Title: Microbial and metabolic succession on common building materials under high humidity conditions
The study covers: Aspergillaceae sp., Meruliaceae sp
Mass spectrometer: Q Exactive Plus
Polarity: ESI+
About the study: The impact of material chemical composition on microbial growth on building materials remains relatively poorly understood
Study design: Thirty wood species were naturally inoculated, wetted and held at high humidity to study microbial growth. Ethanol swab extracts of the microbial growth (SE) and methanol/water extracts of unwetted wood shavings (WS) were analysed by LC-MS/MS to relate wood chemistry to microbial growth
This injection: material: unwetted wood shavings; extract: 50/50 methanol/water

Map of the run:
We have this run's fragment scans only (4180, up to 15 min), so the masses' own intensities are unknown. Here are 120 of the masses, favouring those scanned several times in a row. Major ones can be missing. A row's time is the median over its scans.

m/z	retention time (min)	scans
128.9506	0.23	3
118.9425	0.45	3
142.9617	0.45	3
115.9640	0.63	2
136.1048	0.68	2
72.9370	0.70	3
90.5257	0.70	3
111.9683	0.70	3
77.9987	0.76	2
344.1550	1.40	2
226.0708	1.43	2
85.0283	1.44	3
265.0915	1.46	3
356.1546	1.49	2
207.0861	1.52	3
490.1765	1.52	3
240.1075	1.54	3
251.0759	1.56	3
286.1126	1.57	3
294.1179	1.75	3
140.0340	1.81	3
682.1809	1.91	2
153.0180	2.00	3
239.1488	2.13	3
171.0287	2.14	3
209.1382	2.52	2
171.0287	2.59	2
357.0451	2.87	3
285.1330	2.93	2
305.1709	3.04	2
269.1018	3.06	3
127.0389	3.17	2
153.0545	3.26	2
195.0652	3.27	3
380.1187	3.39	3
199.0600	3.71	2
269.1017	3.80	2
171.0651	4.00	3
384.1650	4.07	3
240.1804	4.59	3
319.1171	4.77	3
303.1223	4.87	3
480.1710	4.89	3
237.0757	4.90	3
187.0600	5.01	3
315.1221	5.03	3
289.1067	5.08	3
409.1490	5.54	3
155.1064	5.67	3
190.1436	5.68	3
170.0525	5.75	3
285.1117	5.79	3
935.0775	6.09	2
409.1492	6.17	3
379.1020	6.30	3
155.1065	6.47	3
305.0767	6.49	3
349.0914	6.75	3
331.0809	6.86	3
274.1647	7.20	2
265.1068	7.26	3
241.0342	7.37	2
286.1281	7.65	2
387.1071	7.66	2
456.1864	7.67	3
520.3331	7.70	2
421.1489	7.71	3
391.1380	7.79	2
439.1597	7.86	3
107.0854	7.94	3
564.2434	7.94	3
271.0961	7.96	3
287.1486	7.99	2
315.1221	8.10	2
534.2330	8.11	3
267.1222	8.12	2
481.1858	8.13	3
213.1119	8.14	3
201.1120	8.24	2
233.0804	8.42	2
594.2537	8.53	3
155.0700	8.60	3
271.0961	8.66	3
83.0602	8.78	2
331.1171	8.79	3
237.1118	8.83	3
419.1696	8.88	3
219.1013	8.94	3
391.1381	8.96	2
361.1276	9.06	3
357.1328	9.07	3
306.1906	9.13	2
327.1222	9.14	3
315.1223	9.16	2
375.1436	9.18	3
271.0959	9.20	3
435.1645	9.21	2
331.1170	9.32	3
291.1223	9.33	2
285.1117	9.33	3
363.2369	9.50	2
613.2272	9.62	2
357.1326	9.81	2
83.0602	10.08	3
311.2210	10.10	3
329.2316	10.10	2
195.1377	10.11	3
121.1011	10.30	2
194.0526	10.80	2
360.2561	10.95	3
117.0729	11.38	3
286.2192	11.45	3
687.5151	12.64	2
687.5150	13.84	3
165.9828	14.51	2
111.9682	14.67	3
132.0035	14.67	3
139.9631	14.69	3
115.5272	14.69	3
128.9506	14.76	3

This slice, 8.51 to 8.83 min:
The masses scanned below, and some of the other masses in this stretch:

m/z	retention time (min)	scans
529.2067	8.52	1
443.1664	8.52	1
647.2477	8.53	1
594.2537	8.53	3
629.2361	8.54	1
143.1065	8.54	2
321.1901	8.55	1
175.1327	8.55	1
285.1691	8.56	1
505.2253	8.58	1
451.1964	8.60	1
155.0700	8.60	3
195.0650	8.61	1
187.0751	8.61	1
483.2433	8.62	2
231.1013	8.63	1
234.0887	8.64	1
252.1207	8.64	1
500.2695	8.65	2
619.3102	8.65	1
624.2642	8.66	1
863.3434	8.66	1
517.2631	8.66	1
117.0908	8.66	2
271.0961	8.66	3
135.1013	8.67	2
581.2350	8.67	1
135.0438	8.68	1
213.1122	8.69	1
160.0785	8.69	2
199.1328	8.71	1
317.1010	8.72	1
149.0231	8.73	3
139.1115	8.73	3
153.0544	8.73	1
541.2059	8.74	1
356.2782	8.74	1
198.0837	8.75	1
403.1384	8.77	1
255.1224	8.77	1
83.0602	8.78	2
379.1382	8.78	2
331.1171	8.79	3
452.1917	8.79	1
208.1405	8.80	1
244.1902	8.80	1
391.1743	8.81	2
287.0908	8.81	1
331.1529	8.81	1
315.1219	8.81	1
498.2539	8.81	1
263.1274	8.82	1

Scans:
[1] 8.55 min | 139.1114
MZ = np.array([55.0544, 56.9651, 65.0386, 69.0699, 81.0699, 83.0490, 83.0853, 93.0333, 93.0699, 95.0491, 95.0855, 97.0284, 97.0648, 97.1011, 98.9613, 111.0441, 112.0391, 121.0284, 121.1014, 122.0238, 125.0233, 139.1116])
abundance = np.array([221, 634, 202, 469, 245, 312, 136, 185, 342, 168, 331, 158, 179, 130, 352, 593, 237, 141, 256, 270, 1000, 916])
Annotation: Precursor loses H2O to 121.1014, C3H6 to 97.0648, C2H6O to 93.0699, C4H8 to 83.0490. Ion formula C9H15O+; adduct and structure open.

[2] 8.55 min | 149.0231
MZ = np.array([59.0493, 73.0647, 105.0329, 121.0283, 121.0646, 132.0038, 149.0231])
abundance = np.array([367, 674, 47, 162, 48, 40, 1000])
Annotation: Precursor loses CO to 121.0283. Ion formula C8H5O3+; adduct and structure open. Possibly formed in the source.

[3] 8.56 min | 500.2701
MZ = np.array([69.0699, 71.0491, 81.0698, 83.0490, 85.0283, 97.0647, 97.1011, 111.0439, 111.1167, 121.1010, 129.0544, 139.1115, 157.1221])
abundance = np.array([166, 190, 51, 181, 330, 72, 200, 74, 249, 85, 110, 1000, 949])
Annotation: Ion C21H42NO12+, likely [M+NH4]+ of C21H38O12; structure open. (p = 0.99)

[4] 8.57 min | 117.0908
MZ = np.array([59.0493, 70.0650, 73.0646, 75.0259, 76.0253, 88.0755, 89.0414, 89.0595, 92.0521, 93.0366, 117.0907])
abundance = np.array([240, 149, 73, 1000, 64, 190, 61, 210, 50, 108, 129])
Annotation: Precursor loses C2H4 to 89.0595. Low-mass fragments fit 89.0595 C4H9O2+, 88.0755 C4H10NO+, 70.0650 C4H8N+, 59.0493 C3H7O+.

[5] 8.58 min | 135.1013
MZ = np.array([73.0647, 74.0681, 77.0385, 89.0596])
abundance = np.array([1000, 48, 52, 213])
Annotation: Precursor loses C2H6O to 89.0596. [M+H]+ of C6H14O3, probably 2-(2-Ethoxyethoxy)ethanol, CCOCCOCCO. (p = 0.80).
Ranked candidates for C6H14O3 [M+H]+: 2-(2-Ethoxyethoxy)ethanol, CCOCCOCCO: 0.80; other: 0.20

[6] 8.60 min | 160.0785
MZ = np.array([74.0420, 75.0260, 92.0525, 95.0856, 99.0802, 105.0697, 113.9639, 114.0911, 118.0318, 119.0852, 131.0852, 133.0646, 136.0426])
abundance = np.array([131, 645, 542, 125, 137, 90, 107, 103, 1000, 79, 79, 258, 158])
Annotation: Precursor loses C3H6 to 118.0318. Tentative composition C7H14NOS+. (p = 0.57)

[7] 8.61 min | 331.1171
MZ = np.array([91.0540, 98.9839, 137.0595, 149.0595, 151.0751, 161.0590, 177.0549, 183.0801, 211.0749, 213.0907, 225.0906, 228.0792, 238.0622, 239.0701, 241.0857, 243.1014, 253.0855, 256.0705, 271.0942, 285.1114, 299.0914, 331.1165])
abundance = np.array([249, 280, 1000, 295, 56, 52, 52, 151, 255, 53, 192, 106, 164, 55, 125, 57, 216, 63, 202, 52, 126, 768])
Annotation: Precursor loses CH4O to 299.0914. Ion C18H19O6+, likely [M+H]+ of C18H18O6; structure open. This scan alone may not settle the call. (p = 0.83)

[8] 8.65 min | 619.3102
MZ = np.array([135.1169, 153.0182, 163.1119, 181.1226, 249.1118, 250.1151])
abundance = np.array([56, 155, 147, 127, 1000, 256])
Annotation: Low-mass fragments fit 163.1119 C11H15O+, 135.1169 C10H15+.

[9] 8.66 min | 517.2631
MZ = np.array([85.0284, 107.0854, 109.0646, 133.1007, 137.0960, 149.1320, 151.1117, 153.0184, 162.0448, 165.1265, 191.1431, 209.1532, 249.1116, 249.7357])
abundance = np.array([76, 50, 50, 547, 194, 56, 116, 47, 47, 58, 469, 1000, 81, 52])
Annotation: [M+H]+ of C25H40O11; a weak lead is Eriojaposide B, CC1=CC(=O)CC(C)(C)C1C=CC(C)OC1OC(COC2OC(C)C(O)C(O)C2O)C(O)C(O)C1O or something close to it. (p = 0.51) Class: Fatty Acyls.

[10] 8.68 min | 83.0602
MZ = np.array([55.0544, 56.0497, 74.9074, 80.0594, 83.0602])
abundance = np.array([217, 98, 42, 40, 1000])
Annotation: Precursor loses HCN to 56.0497. Ion C4H7N2+, likely [M+H]+ of C4H6N2; structure open.

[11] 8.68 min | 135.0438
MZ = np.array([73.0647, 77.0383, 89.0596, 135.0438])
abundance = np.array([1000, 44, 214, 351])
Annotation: Ion formula C8H7O2+; adduct and structure open. This ion alone may not settle the call. Some main peaks are unassigned, so the spectrum may be mixed.

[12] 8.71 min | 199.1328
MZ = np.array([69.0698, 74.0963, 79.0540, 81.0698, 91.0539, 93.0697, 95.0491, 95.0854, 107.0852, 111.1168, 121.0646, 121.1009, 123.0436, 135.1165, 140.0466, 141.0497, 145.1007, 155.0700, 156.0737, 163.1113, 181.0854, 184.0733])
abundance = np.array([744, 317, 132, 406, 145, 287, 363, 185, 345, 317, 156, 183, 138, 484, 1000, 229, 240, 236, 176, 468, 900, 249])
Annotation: Precursor loses 2 H2O to 163.1113, 3 H2O to 145.1007, CH2O2 + H2O to 135.1165. Assigned product ions: 163.1113 C11H15O+, 135.1165 C10H15+, 81.0698 C6H9+, 69.0698 C5H9+. Ion C11H19O3+, likely [M+H]+ of C11H18O3; structure open. (p = 0.84)

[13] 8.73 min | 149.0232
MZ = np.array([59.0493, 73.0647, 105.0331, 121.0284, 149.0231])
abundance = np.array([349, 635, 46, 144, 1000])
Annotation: Precursor loses CO to 121.0284. Ion formula C8H5O3+; adduct and structure open. This scan alone may not settle the call.

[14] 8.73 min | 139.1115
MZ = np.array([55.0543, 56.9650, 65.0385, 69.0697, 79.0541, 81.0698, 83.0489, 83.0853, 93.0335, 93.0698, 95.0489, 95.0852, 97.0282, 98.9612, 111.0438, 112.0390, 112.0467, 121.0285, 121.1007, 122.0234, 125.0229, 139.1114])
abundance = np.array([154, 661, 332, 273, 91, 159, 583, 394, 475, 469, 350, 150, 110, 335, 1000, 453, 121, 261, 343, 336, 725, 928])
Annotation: Precursor loses H2O to 121.1007, C2H6O to 93.0698, C4H8 to 83.0489. Ion formula C9H15O+; adduct and structure open. This scan alone may not settle the call.

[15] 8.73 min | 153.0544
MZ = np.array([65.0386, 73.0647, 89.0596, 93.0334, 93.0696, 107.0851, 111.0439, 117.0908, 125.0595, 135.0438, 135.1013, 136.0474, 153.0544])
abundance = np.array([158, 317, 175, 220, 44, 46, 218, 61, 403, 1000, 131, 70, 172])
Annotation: Peaks explained: 135.0438 C8H7O2+, 125.0595 C7H9O2+. Ion C8H9O3+, likely [M+H]+ of C8H8O3; structure open. (p = 0.96)

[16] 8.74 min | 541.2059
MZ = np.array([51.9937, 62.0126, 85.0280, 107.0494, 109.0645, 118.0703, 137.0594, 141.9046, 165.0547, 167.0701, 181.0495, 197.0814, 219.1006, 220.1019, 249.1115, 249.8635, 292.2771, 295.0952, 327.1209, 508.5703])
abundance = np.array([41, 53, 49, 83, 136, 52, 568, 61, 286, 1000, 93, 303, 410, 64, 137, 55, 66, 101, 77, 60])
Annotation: Low-mass fragments fit 107.0494 C7H7O+. Candidate ion formulas, none certain: C29H33O10+, score 0.78. Top candidate: [M+H]+ of C29H32O10.

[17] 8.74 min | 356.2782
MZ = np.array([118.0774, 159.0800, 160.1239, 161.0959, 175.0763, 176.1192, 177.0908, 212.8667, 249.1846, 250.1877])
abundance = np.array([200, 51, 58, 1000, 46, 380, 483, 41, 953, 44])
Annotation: [M+NH4]+ of C20H34O4; best candidate, uncertain: 1,4-bis(2-tert-butylperoxypropan-2-yl)benzene, CC(C)(C)OOC(C)(C)c1ccc(C(C)(C)OOC(C)(C)C)cc1. (p = 0.57).
Ranked candidates for C20H34O4 [M+NH4]+: 1,4-bis(2-tert-butylperoxypropan-2-yl)benzene, CC(C)(C)OOC(C)(C)c1ccc(C(C)(C)OOC(C)(C)C)cc1: 0.57; other: 0.43

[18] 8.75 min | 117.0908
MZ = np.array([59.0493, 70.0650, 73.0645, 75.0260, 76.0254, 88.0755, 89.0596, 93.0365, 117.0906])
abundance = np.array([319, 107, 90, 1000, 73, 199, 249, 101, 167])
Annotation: Precursor loses C2H4 to 89.0596. Low-mass fragments fit 89.0596 C4H9O2+, 88.0755 C4H10NO+, 70.0650 C4H8N+, 59.0493 C3H7O+.

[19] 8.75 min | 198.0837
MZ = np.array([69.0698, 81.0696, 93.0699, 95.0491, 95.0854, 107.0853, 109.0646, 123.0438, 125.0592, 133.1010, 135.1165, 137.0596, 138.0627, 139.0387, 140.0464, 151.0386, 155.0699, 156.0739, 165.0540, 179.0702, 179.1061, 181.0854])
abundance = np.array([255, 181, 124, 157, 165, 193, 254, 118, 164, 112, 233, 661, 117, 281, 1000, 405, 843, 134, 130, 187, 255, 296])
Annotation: Ion C10H13O4+, likely [M+H]+ of C10H12O4; structure open. The selected precursor is its M+1 isotope peak. (p = 0.75)

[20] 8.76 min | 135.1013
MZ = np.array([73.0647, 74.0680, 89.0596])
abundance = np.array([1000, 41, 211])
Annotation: Precursor loses C2H6O to 89.0596. Peaks explained: 89.0596 C4H9O2+, 73.0647 C4H9O+. [M+H]+ of C6H14O3, probably 2-(2-Ethoxyethoxy)ethanol, CCOCCOCCO. (p = 0.80). Class: Organooxygen compounds.
Ranked candidates for C6H14O3 [M+H]+: 2-(2-Ethoxyethoxy)ethanol, CCOCCOCCO: 0.80; other: 0.20

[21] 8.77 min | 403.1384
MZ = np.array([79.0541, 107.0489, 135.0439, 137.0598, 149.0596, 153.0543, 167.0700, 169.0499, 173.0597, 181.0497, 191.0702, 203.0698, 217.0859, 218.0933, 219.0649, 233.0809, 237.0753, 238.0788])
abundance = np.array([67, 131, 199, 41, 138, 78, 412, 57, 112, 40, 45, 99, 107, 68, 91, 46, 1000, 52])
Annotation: Fragments: 237.0753 C12H13O5+, 167.0700 C9H11O3+, 149.0596 C9H9O2+, 135.0439 C8H7O2+. Tentative composition C21H23O8+. (p = 0.80)

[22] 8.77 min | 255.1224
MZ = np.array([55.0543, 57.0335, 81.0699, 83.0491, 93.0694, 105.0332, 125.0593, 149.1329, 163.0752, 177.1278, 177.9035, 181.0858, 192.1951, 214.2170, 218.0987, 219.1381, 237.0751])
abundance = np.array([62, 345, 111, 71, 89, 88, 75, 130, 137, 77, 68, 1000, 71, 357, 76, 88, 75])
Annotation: Tentative composition C13H19O5+. (p = 0.64).
Ranked candidates for C13H18O5 [M+H]+: 1-[4-(2,3-dihydroxypropoxy)-3-methoxyphenyl]propan-1-one, CCC(=O)c1ccc(OCC(O)CO)c(OC)c1: 0.04; CCOC(=O)C1(O)COC2=C1C(=O)CCC2(C)C: 0.04; CCC(=O)OCCC1CC(=O)C2(CC=CCO2)O1 (in silico): 0.04; other: 0.88

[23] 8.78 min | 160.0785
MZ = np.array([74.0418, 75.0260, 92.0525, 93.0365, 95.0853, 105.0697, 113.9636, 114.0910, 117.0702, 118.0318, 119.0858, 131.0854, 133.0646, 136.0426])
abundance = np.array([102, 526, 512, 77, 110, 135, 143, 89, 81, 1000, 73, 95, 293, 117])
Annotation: Precursor loses C3H6 to 118.0318. Peaks explained: 118.0318 C4H8NOS+, 92.0525 C3H10NS+, 75.0260 C3H7S+. Tentative composition C7H14NOS+. (p = 0.57)

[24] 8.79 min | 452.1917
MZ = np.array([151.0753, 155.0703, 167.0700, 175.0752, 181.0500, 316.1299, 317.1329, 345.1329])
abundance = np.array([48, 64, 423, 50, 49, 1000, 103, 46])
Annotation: Low-mass fragments fit 155.0703 C8H11O3+.

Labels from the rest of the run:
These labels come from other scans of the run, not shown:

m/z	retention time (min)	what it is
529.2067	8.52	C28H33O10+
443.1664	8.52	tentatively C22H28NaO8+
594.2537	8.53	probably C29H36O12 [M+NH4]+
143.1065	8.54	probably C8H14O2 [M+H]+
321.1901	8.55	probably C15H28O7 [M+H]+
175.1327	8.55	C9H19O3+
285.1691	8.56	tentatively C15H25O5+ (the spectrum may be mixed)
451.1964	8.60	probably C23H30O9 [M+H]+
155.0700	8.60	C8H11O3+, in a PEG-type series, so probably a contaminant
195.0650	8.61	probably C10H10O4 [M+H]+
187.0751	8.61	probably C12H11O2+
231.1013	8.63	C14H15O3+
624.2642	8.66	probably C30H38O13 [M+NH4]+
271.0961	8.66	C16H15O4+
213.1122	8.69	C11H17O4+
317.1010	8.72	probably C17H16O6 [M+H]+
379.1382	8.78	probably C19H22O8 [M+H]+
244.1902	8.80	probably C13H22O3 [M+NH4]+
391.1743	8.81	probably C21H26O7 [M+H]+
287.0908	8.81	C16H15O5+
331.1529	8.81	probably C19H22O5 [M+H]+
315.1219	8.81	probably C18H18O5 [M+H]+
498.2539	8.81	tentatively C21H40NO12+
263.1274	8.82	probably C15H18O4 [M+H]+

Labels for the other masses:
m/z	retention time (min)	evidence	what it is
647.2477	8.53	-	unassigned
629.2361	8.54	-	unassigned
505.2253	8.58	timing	probably [M+Na]+ of the molecule that gives 500.2695 (C21H38O12)
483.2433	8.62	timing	probably [M+H]+ of the molecule that gives 500.2695 (C21H38O12)
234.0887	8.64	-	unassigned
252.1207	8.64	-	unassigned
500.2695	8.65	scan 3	probably C21H38O12 [M+NH4]+
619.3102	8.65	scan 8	unassigned
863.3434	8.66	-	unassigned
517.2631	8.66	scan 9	tentatively Eriojaposide B or an isomer, C25H40O11 [M+H]+
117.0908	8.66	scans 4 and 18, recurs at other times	unassigned (perhaps background, or a peak's tail)
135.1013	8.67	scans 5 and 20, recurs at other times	likely 2-(2-Ethoxyethoxy)ethanol, C6H14O3 [M+H]+, usually a lab contaminant (perhaps background, or a peak's tail)
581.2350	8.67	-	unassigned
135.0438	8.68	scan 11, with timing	probably [M+H-H2O]+ of the molecule that gives 153.0544 (C8H8O3)
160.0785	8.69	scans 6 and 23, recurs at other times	tentatively C7H14NOS+ (perhaps background, or a peak's tail)
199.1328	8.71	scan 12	probably C11H18O3 [M+H]+
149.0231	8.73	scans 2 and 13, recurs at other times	probably C8H5O3+ (perhaps background, or a peak's tail)
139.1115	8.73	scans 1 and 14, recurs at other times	probably C9H15O+ (perhaps background, or a peak's tail)
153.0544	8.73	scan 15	probably C8H8O3 [M+H]+
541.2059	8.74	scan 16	unassigned
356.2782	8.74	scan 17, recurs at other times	tentatively 1,4-bis(2-tert-butylperoxypropan-2-yl)benzene, C20H34O4 [M+NH4]+, usually a lab contaminant (perhaps background, or a peak's tail)
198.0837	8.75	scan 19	perhaps an isotope peak of C10H13O4+
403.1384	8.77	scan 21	tentatively C21H23O8+
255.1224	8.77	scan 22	tentatively C13H19O5+
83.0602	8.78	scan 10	probably C4H6N2 [M+H]+
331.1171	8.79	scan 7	probably C18H18O6 [M+H]+
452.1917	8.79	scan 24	unassigned
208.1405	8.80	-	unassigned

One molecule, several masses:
- At 8.65 min, 3 masses probably come from one molecule, C21H38O12: 500.2695 [M+NH4]+, 483.2433 [M+H]+ and 505.2253 [M+Na]+.
- At 8.73 min, 2 masses probably come from one molecule, C8H8O3: 153.0544 [M+H]+ and 135.0438 [M+H-H2O]+.